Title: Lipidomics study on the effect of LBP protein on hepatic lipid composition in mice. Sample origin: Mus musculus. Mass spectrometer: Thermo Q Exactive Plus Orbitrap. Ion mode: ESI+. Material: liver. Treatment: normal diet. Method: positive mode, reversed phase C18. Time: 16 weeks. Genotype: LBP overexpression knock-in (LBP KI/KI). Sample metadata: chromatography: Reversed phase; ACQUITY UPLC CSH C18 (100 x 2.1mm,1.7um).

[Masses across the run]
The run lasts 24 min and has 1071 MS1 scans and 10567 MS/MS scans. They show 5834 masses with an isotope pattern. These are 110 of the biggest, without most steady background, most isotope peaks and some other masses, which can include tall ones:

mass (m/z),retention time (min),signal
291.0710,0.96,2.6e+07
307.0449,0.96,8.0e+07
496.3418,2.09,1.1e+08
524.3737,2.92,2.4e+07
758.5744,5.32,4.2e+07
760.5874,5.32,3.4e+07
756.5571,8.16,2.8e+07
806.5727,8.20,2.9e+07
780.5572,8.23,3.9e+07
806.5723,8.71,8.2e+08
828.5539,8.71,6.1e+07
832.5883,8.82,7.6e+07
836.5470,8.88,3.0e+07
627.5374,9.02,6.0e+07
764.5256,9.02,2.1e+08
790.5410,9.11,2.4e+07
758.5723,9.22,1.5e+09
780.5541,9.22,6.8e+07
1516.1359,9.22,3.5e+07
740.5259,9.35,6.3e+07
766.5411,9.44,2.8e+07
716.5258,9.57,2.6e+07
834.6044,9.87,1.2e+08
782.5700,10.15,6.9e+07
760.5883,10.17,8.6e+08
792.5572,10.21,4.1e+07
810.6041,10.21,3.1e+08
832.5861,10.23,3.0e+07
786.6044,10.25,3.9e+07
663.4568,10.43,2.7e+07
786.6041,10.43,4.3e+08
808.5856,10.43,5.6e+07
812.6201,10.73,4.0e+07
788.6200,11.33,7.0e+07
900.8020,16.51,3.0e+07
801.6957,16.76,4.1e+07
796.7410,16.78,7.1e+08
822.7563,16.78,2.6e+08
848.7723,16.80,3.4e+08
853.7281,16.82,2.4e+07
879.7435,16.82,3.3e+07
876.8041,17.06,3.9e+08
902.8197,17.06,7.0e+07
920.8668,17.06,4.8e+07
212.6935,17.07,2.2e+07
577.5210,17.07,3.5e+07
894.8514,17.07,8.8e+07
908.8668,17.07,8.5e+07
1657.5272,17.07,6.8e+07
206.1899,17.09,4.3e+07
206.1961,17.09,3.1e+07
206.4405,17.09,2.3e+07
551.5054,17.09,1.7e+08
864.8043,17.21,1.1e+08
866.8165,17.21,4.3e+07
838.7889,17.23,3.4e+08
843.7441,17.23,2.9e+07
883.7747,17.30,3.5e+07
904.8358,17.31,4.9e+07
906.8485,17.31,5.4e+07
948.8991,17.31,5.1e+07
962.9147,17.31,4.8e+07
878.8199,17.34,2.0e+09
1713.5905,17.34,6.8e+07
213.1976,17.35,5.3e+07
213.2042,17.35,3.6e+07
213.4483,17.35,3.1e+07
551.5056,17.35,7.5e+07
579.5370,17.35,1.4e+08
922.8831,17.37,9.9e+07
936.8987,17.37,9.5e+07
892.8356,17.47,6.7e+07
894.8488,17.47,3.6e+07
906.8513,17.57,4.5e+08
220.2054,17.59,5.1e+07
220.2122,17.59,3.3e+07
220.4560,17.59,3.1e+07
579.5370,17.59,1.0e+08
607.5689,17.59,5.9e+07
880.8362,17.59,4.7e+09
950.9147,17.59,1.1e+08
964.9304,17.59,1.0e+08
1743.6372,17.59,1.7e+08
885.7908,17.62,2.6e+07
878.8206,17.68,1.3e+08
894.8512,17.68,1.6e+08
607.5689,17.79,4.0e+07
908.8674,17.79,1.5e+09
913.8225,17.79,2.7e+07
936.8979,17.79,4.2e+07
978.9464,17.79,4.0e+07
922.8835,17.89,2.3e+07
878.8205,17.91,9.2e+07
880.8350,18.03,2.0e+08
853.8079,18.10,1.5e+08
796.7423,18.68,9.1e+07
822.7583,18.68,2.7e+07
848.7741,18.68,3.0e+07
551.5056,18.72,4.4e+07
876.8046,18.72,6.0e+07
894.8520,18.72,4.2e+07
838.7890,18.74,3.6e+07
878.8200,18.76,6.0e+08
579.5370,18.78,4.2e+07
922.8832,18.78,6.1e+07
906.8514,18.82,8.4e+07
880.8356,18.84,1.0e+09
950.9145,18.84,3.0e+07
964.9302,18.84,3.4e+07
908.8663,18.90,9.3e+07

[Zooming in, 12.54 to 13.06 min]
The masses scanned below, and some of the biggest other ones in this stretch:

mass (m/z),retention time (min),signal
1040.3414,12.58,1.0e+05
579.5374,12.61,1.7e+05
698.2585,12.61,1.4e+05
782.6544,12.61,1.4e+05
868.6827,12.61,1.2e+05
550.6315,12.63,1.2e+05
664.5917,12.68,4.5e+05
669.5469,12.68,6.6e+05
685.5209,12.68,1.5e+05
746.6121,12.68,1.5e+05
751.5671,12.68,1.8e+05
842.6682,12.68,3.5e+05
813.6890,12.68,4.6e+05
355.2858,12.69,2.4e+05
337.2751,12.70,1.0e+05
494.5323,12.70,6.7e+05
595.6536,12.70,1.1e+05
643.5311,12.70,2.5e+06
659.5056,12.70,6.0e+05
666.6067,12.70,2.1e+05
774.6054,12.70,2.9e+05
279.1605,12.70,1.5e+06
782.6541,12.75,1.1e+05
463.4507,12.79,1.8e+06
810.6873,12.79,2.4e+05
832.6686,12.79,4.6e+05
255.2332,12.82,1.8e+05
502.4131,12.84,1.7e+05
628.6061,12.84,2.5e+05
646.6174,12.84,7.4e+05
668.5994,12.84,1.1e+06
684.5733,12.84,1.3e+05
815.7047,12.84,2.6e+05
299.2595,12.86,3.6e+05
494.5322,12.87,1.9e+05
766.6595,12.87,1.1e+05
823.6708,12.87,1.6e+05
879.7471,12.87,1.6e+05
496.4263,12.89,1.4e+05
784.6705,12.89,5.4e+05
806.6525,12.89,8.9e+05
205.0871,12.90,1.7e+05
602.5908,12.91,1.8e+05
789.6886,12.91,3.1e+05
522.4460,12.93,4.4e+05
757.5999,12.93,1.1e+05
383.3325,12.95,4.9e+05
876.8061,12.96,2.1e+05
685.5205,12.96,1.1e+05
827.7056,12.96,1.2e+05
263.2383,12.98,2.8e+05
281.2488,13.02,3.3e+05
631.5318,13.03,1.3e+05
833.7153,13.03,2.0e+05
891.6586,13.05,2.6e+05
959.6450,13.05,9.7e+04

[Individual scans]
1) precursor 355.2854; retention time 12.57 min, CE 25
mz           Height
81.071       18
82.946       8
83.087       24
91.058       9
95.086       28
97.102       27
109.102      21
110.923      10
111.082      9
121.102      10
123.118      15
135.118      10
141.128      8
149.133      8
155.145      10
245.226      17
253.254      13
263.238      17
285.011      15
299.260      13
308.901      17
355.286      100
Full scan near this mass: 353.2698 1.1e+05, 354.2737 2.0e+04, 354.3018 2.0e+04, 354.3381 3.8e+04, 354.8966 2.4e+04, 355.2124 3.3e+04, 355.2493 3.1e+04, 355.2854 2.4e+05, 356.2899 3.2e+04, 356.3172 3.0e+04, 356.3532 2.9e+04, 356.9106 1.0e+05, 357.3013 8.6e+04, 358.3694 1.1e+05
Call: Ion formula C21H39O4+; adduct and structure open.
Peak formulas, by exact mass: 81.071: C6H9+; 83.087: C6H11+; 95.086: C7H11+; 97.102: C7H13+; 109.102: C8H13+; 111.082: C7H11O+; 121.102: C9H13+; 123.118: C9H15+; 135.118: C10H15+; 141.128: C9H17O+; 149.133: C11H17+; 155.145: C10H19O+; 253.254: C17H33O+; 263.238: C18H31O+ loss of C3H8O3; 299.260: C18H35O3+ loss of C3H4O; 355.286: precursor

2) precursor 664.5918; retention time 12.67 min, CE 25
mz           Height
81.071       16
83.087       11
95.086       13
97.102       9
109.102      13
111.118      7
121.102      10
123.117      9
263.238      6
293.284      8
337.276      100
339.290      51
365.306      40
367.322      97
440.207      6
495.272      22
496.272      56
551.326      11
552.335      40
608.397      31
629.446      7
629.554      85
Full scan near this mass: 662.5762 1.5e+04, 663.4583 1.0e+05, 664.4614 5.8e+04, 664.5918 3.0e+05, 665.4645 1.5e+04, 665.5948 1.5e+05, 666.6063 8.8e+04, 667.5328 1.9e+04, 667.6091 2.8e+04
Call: [M+NH4]+ of DG 38:3, C41H74O5 (rule-based lipid annotation). Sum composition; the individual chains are not resolved.
Peak formulas, by exact mass: 81.071: C6H9+; 83.087: C6H11+; 95.086: C7H11+; 97.102: C7H13+; 109.102: C8H13+; 111.118: C8H15+; 121.102: C9H13+; 123.117: C9H15+; 337.276: C21H37O3+; 367.322: C23H43O3+; 629.554: C41H73O4+ loss of H2O + NH3

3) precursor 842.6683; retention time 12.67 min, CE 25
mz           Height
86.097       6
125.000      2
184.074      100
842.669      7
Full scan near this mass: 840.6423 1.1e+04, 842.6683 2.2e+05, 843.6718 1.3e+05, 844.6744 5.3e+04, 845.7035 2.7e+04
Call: C48H93NO8P+; most likely C48H92NO8P as [M+H]+. No structure assigned. Likely class: Glycerophospholipids.
Peak formulas, by exact mass: 86.097: C5H12N+; 184.074: C5H15NO4P+; 842.669: precursor

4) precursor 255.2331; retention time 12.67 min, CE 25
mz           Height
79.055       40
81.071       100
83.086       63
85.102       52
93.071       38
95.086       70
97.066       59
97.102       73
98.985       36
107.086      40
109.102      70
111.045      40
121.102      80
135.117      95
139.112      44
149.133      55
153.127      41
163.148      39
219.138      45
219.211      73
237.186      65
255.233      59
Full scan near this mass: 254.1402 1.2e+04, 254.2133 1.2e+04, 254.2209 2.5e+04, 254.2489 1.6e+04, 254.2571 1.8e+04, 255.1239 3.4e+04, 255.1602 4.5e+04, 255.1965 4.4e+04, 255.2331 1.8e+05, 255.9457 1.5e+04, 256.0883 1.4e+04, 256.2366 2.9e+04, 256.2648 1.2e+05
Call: Ion formula C16H31O2+; adduct and structure open. Likely class: Fatty Acyls.
Peak formulas, by exact mass: 79.055: C6H7+; 81.071: C6H9+; 83.086: C6H11+; 85.102: C6H13+; 93.071: C7H9+; 95.086: C7H11+; 97.066: C6H9O+; 97.102: C7H13+; 107.086: C8H11+; 109.102: C8H13+; 121.102: C9H13+; 135.117: C10H15+; 139.112: C9H15O+; 255.233: precursor

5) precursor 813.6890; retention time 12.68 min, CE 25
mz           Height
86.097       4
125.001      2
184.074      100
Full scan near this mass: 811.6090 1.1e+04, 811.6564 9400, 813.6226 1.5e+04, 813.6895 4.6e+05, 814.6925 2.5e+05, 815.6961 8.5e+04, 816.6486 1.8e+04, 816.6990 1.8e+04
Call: [M+H]+ of SM 42:2;O2, C47H93N2O6P.
Peak formulas, by exact mass: 86.097: C5H12N+; 184.074: C5H15NO4P+

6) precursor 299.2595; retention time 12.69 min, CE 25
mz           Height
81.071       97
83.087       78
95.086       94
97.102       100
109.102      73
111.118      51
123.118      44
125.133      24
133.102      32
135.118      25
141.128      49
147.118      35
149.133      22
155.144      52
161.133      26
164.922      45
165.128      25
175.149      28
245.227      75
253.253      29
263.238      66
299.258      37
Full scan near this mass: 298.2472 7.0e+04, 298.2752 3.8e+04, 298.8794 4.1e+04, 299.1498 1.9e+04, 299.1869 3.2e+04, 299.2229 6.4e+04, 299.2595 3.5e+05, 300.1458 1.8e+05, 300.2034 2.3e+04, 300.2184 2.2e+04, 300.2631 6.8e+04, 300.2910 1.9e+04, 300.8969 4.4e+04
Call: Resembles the [M+H]+ spectrum of FA 18:2 (m/z 281.2475); the precursor differs by +H2O. Ion formula C18H35O3+. The link is tentative.
Peak formulas, by exact mass: 81.071: C6H9+; 83.087: C6H11+; 95.086: C7H11+; 97.102: C7H13+; 109.102: C8H13+; 111.118: C8H15+; 123.118: C9H15+; 125.133: C9H17+; 133.102: C10H13+; 135.118: C10H15+; 141.128: C9H17O+; 147.118: C11H15+; 155.144: C10H19O+; 161.133: C12H17+; 299.258: precursor

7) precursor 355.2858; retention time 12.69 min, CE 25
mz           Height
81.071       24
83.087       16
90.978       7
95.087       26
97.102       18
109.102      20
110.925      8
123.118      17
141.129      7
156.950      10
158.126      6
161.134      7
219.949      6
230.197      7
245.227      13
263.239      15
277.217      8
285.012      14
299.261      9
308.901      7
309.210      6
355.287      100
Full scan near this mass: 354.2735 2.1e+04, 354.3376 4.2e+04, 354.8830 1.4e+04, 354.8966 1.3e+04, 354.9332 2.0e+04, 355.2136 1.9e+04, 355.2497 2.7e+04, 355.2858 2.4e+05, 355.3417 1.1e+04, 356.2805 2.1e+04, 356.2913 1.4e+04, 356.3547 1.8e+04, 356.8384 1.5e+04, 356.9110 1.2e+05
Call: Ion formula C21H39O4+; adduct and structure open.
Peak formulas, by exact mass: 81.071: C6H9+; 83.087: C6H11+; 95.087: C7H11+; 97.102: C7H13+; 109.102: C8H13+; 123.118: C9H15+; 141.129: C9H17O+; 161.134: C12H17+; 263.239: C18H31O+ loss of C3H8O3; 299.261: C18H35O3+ loss of C3H4O; 355.287: precursor

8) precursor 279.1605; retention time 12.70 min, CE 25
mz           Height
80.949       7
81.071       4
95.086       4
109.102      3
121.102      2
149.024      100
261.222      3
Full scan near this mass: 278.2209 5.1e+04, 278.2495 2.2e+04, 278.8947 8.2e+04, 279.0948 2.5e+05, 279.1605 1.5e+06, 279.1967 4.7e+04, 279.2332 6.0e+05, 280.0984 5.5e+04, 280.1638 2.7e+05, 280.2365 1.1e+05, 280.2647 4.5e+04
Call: Ion formula C16H23O4+; adduct and structure open. Likely class: Benzene and substituted derivatives.
Peak formulas, by exact mass: 81.071: C6H9+; 95.086: C7H11+; 149.024: C8H5O3+

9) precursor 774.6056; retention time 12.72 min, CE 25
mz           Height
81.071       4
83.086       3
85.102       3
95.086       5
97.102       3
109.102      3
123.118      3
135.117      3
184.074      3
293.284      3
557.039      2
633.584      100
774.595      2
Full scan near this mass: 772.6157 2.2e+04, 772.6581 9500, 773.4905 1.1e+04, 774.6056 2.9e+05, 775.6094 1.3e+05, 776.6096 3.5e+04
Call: [M+H]+ of PE 38:1, C43H84NO8P (rule-based lipid annotation).
Peak formulas, by exact mass: 95.086: C7H11+

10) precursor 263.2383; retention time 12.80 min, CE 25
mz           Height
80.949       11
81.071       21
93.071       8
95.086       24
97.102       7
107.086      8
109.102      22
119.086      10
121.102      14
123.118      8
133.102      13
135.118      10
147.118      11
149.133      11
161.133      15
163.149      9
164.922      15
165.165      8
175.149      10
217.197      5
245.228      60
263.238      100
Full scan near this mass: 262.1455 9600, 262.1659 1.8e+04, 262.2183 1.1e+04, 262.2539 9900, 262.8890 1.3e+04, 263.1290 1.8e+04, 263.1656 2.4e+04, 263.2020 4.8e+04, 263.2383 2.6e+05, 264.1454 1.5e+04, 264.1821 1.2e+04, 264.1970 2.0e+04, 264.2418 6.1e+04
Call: Ion formula C18H31O+; adduct and structure open.
Peak formulas, by exact mass: 81.071: C6H9+; 93.071: C7H9+; 95.086: C7H11+; 97.102: C7H13+; 107.086: C8H11+; 109.102: C8H13+; 119.086: C9H11+; 121.102: C9H13+; 123.118: C9H15+; 133.102: C10H13+; 135.118: C10H15+; 147.118: C11H15+; 149.133: C11H17+; 161.133: C12H17+; 163.149: C12H19+; 165.165: C12H21+ loss of C6H10O; 175.149: C13H19+ loss of C5H12O; 217.197: C16H25+ loss of C2H6O; 245.228: C18H29+ loss of H2O; 263.238: precursor

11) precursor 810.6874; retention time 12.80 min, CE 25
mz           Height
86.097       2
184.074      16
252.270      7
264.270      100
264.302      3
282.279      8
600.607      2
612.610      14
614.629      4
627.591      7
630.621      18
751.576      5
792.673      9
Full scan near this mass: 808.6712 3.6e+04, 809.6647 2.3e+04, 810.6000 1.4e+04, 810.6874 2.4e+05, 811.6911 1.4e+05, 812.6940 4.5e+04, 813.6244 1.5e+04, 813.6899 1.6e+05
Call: Fragments are those of a hexosylceramide. Mass fits HexCer 18:1;O2/24:1, C48H91NO8, as [M+H]+.
Peak formulas, by exact mass: 252.270: C17H34N+

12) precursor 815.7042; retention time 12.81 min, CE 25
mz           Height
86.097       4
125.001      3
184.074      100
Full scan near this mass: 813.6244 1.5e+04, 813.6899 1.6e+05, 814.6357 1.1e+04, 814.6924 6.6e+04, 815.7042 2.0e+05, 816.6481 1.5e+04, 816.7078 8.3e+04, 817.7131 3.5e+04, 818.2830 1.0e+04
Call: [M+H]+ of SM 42:1;O2, C47H95N2O6P.
Peak formulas, by exact mass: 86.097: C5H12N+; 184.074: C5H15NO4P+

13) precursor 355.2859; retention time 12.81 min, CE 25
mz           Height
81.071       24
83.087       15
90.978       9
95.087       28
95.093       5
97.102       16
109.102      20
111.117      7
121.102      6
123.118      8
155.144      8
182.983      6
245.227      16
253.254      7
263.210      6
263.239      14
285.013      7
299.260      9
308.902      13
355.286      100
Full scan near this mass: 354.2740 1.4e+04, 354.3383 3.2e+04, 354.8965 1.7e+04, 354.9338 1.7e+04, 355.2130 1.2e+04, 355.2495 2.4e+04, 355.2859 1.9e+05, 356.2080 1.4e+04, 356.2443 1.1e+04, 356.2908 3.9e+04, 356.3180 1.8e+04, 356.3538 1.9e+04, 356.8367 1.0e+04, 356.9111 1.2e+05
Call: Ion formula C21H39O4+; adduct and structure open.
Peak formulas, by exact mass: 81.071: C6H9+; 83.087: C6H11+; 95.087: C7H11+; 97.102: C7H13+; 109.102: C8H13+; 111.117: C8H15+; 121.102: C9H13+; 123.118: C9H15+; 155.144: C10H19O+; 253.254: C17H33O+; 263.239: C18H31O+ loss of C3H8O3; 299.260: C18H35O3+ loss of C3H4O; 355.286: precursor

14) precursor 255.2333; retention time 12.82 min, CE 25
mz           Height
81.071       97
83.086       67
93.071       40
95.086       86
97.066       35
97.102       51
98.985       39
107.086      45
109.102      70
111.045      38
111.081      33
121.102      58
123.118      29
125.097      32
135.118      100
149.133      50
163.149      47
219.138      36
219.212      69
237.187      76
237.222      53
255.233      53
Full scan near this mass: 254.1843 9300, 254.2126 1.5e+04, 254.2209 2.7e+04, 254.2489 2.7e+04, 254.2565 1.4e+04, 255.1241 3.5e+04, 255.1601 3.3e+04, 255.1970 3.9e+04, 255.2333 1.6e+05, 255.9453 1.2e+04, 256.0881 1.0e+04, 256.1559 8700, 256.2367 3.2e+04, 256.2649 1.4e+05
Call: Ion formula C16H31O2+; adduct and structure open.
Peak formulas, by exact mass: 81.071: C6H9+; 83.086: C6H11+; 93.071: C7H9+; 95.086: C7H11+; 97.066: C6H9O+; 97.102: C7H13+; 107.086: C8H11+; 109.102: C8H13+; 111.081: C7H11O+; 121.102: C9H13+; 123.118: C9H15+; 125.097: C8H13O+; 135.118: C10H15+; 219.212: C16H27+ loss of 2 H2O; 255.233: precursor

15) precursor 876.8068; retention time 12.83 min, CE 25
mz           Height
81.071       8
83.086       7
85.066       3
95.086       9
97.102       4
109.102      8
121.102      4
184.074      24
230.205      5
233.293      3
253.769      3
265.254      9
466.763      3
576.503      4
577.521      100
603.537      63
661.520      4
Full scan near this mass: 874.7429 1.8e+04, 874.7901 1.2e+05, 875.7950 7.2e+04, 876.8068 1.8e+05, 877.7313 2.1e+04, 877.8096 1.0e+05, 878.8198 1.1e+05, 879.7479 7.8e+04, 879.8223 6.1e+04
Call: Lipid: TG 52:2 (C55H102O6, [M+NH4]+).
Peak formulas, by exact mass: 81.071: C6H9+; 83.086: C6H11+; 95.086: C7H11+; 109.102: C8H13+; 121.102: C9H13+; 576.503: C36H66NO4+

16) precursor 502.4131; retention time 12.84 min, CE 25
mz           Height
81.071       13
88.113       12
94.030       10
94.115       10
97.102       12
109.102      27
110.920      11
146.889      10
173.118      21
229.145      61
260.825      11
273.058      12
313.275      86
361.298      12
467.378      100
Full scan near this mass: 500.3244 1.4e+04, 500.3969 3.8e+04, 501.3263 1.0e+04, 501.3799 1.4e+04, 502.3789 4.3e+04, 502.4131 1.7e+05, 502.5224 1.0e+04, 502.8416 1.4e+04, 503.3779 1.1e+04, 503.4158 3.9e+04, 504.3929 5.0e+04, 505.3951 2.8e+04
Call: Ion formula probably C28H56NO6+.
Peak formulas, by exact mass: 81.071: C6H9+; 97.102: C7H13+; 109.102: C8H13+; 229.145: C12H21O4+; 313.275: C19H37O3+; 361.298: C20H41O5+; 467.378: C28H51O5+ loss of H2O + NH3

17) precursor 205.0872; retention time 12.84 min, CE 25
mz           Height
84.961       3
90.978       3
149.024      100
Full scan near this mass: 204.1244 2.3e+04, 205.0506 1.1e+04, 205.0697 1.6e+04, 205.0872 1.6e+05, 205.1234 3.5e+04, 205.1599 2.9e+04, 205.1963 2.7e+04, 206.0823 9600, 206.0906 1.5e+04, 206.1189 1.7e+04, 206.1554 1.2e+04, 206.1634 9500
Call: Ion formula probably C12H13O3+.
Candidates for C12H14O4 [M+H-H2O]+, with the chance of each: Diethyl phthalate, CCOC(=O)c1ccccc1C(=O)OCC (0.27); not listed (0.73)
Peak formulas, by exact mass: 149.024: C8H5O3+ loss of C4H8

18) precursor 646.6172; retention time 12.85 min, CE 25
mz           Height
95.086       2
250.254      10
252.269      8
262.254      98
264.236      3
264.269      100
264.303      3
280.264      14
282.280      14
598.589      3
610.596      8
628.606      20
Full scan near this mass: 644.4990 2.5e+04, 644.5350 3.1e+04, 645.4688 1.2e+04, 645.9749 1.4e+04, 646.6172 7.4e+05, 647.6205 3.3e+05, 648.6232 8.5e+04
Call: Cer 42:3;O2, C42H79NO3, [M+H]+; ceramide by its class-specific fragments. Sum composition; the individual chains are not resolved.
Peak formulas, by exact mass: 610.596: C42H76NO+ loss of 2 H2O; 628.606: C42H78NO2+ loss of H2O

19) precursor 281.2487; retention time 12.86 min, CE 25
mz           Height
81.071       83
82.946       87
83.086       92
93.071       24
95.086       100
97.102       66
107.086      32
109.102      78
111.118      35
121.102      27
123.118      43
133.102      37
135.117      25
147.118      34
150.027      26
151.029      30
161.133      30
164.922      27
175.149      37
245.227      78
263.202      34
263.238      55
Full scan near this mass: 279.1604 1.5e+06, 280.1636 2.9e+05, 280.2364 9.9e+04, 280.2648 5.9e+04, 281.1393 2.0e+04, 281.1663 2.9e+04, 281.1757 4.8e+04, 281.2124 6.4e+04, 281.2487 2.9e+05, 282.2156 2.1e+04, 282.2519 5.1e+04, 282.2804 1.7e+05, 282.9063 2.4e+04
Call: Ion formula C18H33O2+; adduct and structure open.
Peak formulas, by exact mass: 81.071: C6H9+; 83.086: C6H11+; 93.071: C7H9+; 95.086: C7H11+; 97.102: C7H13+; 107.086: C8H11+; 109.102: C8H13+; 111.118: C8H15+; 121.102: C9H13+; 123.118: C9H15+; 133.102: C10H13+; 135.117: C10H15+; 147.118: C11H15+

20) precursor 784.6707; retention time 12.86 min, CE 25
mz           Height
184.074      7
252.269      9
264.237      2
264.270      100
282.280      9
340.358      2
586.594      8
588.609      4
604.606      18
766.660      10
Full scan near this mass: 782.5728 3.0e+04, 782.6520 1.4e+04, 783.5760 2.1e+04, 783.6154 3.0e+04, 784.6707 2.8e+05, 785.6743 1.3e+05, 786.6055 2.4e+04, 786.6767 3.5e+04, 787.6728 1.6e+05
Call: The fragments point to hexosylceramide: HexCer 18:1;O2/22:0, C46H89NO8, [M+H]+.
Peak formulas, by exact mass: 604.606: C40H78NO2+; 766.660: C46H88NO7+ loss of H2O

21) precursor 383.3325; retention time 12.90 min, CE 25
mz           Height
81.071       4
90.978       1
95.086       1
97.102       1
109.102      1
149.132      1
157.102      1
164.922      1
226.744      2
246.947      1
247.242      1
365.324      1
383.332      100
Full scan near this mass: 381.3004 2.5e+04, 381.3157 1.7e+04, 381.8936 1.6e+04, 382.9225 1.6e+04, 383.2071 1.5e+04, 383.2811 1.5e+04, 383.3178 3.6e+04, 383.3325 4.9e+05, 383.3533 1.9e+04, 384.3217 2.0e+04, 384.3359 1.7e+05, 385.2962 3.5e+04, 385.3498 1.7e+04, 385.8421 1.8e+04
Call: Ion formula C27H43O+; adduct and structure open. Likely class: Steroids and steroid derivatives.
Candidates, with the chance of each: 3,5-cholestadien-7-one, CC(C)CCCC(C)C1CCC2C3C(=O)C=C4C=CCCC4(C)C3CCC12C as [M+H]+ (0.21); CC(C)CCCC(C)C1CCC2C3=CC=C4CC(=O)CCC4(C)C3CCC21C as [M+H]+ (0.12); 7-Oxocholesterol, CC(C)CCCC(C)C1CCC2C3C(=O)C=C4CC(O)CCC4(C)C3CCC12C as [M+H-H2O]+ (0.06); CC(C)CCCC(C)C1CCC2C3C(C=O)=C4C=CCCC4(C)C3CCC12C as [M+H]+ (0.05); CC(C)CCCC(C)C1CCC2C3CC(=O)C4=CC=CCC4(C)C3CCC12C as [M+H]+ (0.03); not listed (0.53)
Peak formulas, by exact mass: 81.071: C6H9+; 95.086: C7H11+; 97.102: C7H13+; 109.102: C8H13+; 157.102: C12H13+; 365.324: C27H41+ loss of H2O; 383.332: precursor

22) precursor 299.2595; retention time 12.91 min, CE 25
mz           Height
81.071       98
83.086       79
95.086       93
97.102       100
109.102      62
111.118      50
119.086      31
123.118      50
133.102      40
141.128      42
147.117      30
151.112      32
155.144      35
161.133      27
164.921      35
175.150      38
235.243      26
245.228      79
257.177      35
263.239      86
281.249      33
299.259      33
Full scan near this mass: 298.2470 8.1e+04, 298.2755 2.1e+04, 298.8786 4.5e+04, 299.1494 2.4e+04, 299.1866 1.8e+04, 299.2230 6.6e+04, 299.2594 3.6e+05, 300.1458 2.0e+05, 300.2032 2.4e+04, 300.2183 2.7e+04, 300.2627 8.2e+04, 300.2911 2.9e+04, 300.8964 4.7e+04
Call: Level 3: related to FA 18:2, with +H2O (+18.0106 Da). That gives C18H35O3+. The scaffold is a hypothesis.
Peak formulas, by exact mass: 81.071: C6H9+; 83.086: C6H11+; 95.086: C7H11+; 97.102: C7H13+; 109.102: C8H13+; 111.118: C8H15+; 119.086: C9H11+; 123.118: C9H15+; 133.102: C10H13+; 141.128: C9H17O+; 147.117: C11H15+; 151.112: C10H15O+; 155.144: C10H19O+; 161.133: C12H17+; 245.228: C18H29+ loss of 3 H2O; 263.239: C18H31O+ loss of 2 H2O; 299.259: precursor

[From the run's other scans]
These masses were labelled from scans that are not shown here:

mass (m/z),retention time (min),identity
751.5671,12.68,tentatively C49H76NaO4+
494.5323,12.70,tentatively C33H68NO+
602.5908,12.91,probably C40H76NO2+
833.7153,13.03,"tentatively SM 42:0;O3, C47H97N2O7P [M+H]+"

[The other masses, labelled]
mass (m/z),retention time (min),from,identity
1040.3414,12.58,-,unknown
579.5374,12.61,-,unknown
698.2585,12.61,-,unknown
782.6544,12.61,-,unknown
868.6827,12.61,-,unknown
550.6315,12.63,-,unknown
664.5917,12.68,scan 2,"DG 38:3, C41H74O5 [M+NH4]+"
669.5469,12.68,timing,probably [M+Na]+ of the molecule that gives 664.5917 (DG 38:3)
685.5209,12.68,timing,probably [M+K]+ of the molecule that gives 664.5917 (DG 38:3)
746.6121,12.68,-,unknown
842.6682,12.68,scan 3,probably C48H92NO8P [M+H]+
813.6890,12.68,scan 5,"SM 42:2;O2, C47H93N2O6P [M+H]+"
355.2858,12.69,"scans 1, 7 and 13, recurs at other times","C21H39O4+ (perhaps background, or a peak's tail)"
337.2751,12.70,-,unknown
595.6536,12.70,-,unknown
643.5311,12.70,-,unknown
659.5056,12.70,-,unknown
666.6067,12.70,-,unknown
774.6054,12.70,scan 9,"PE 38:1, C43H84NO8P [M+H]+"
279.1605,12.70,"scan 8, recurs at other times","C16H23O4+ (perhaps background, or a peak's tail)"
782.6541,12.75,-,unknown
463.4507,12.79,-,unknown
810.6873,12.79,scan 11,"HexCer 18:1;O2/24:1, C48H91NO8 [M+H]+"
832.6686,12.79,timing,probably [M+Na]+ of the molecule that gives 810.6873 (HexCer 18:1;O2/24:1)
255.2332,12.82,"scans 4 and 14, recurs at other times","C16H31O2+ (perhaps background, or a peak's tail)"
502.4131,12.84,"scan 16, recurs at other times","tentatively C28H56NO6+ (perhaps background, or a peak's tail)"
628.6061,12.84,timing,probably [M+H-H2O]+ of the molecule that gives 646.6174 (Cer 42:3;O2)
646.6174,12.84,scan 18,"Cer 42:3;O2, C42H79NO3 [M+H]+"
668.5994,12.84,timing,probably [M+Na]+ of the molecule that gives 646.6174 (Cer 42:3;O2)
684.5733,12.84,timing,probably [M+K]+ of the molecule that gives 646.6174 (Cer 42:3;O2)
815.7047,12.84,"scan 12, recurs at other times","SM 42:1;O2, C47H95N2O6P [M+H]+ (perhaps background, or a peak's tail)"
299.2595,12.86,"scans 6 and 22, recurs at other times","C18H35O3+ (perhaps background, or a peak's tail)"
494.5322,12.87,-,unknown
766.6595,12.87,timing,probably [M+H-H2O]+ of the molecule that gives 784.6705 (HexCer 18:1;O2/22:0)
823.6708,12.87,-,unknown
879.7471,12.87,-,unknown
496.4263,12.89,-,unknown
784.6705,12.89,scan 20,"HexCer 18:1;O2/22:0, C46H89NO8 [M+H]+"
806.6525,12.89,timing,probably [M+Na]+ of the molecule that gives 784.6705 (HexCer 18:1;O2/22:0)
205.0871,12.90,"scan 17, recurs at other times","tentatively C12H13O3+ (perhaps background, or a peak's tail)"
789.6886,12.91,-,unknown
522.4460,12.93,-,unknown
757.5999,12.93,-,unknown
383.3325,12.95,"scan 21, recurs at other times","C27H43O+ (perhaps background, or a peak's tail)"
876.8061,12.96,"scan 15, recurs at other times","TG 52:2, C55H102O6 [M+NH4]+ (perhaps background, or a peak's tail)"
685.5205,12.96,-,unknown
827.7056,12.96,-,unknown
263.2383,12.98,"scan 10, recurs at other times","C18H31O+ (perhaps background, or a peak's tail)"
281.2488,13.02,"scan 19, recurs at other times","C18H33O2+ (perhaps background, or a peak's tail)"
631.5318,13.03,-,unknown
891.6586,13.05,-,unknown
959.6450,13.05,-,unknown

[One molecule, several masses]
- At 12.68 min, 3 masses probably come from one molecule, DG 38:3 (C41H74O5): 664.5917 [M+NH4]+, 669.5469 [M+Na]+ and 685.5209 [M+K]+.
- At 12.79 min, 2 masses probably come from one molecule, HexCer 18:1;O2/24:1 (C48H91NO8): 810.6873 [M+H]+ and 832.6686 [M+Na]+.
- At 12.84 min, 4 masses probably come from one molecule, Cer 42:3;O2 (C42H79NO3): 646.6174 [M+H]+, 668.5994 [M+Na]+, 684.5733 [M+K]+ and 628.6061 [M+H-H2O]+.
- At 12.89 min, 3 masses probably come from one molecule, HexCer 18:1;O2/22:0 (C46H89NO8): 784.6705 [M+H]+, 806.6525 [M+Na]+ and 766.6595 [M+H-H2O]+.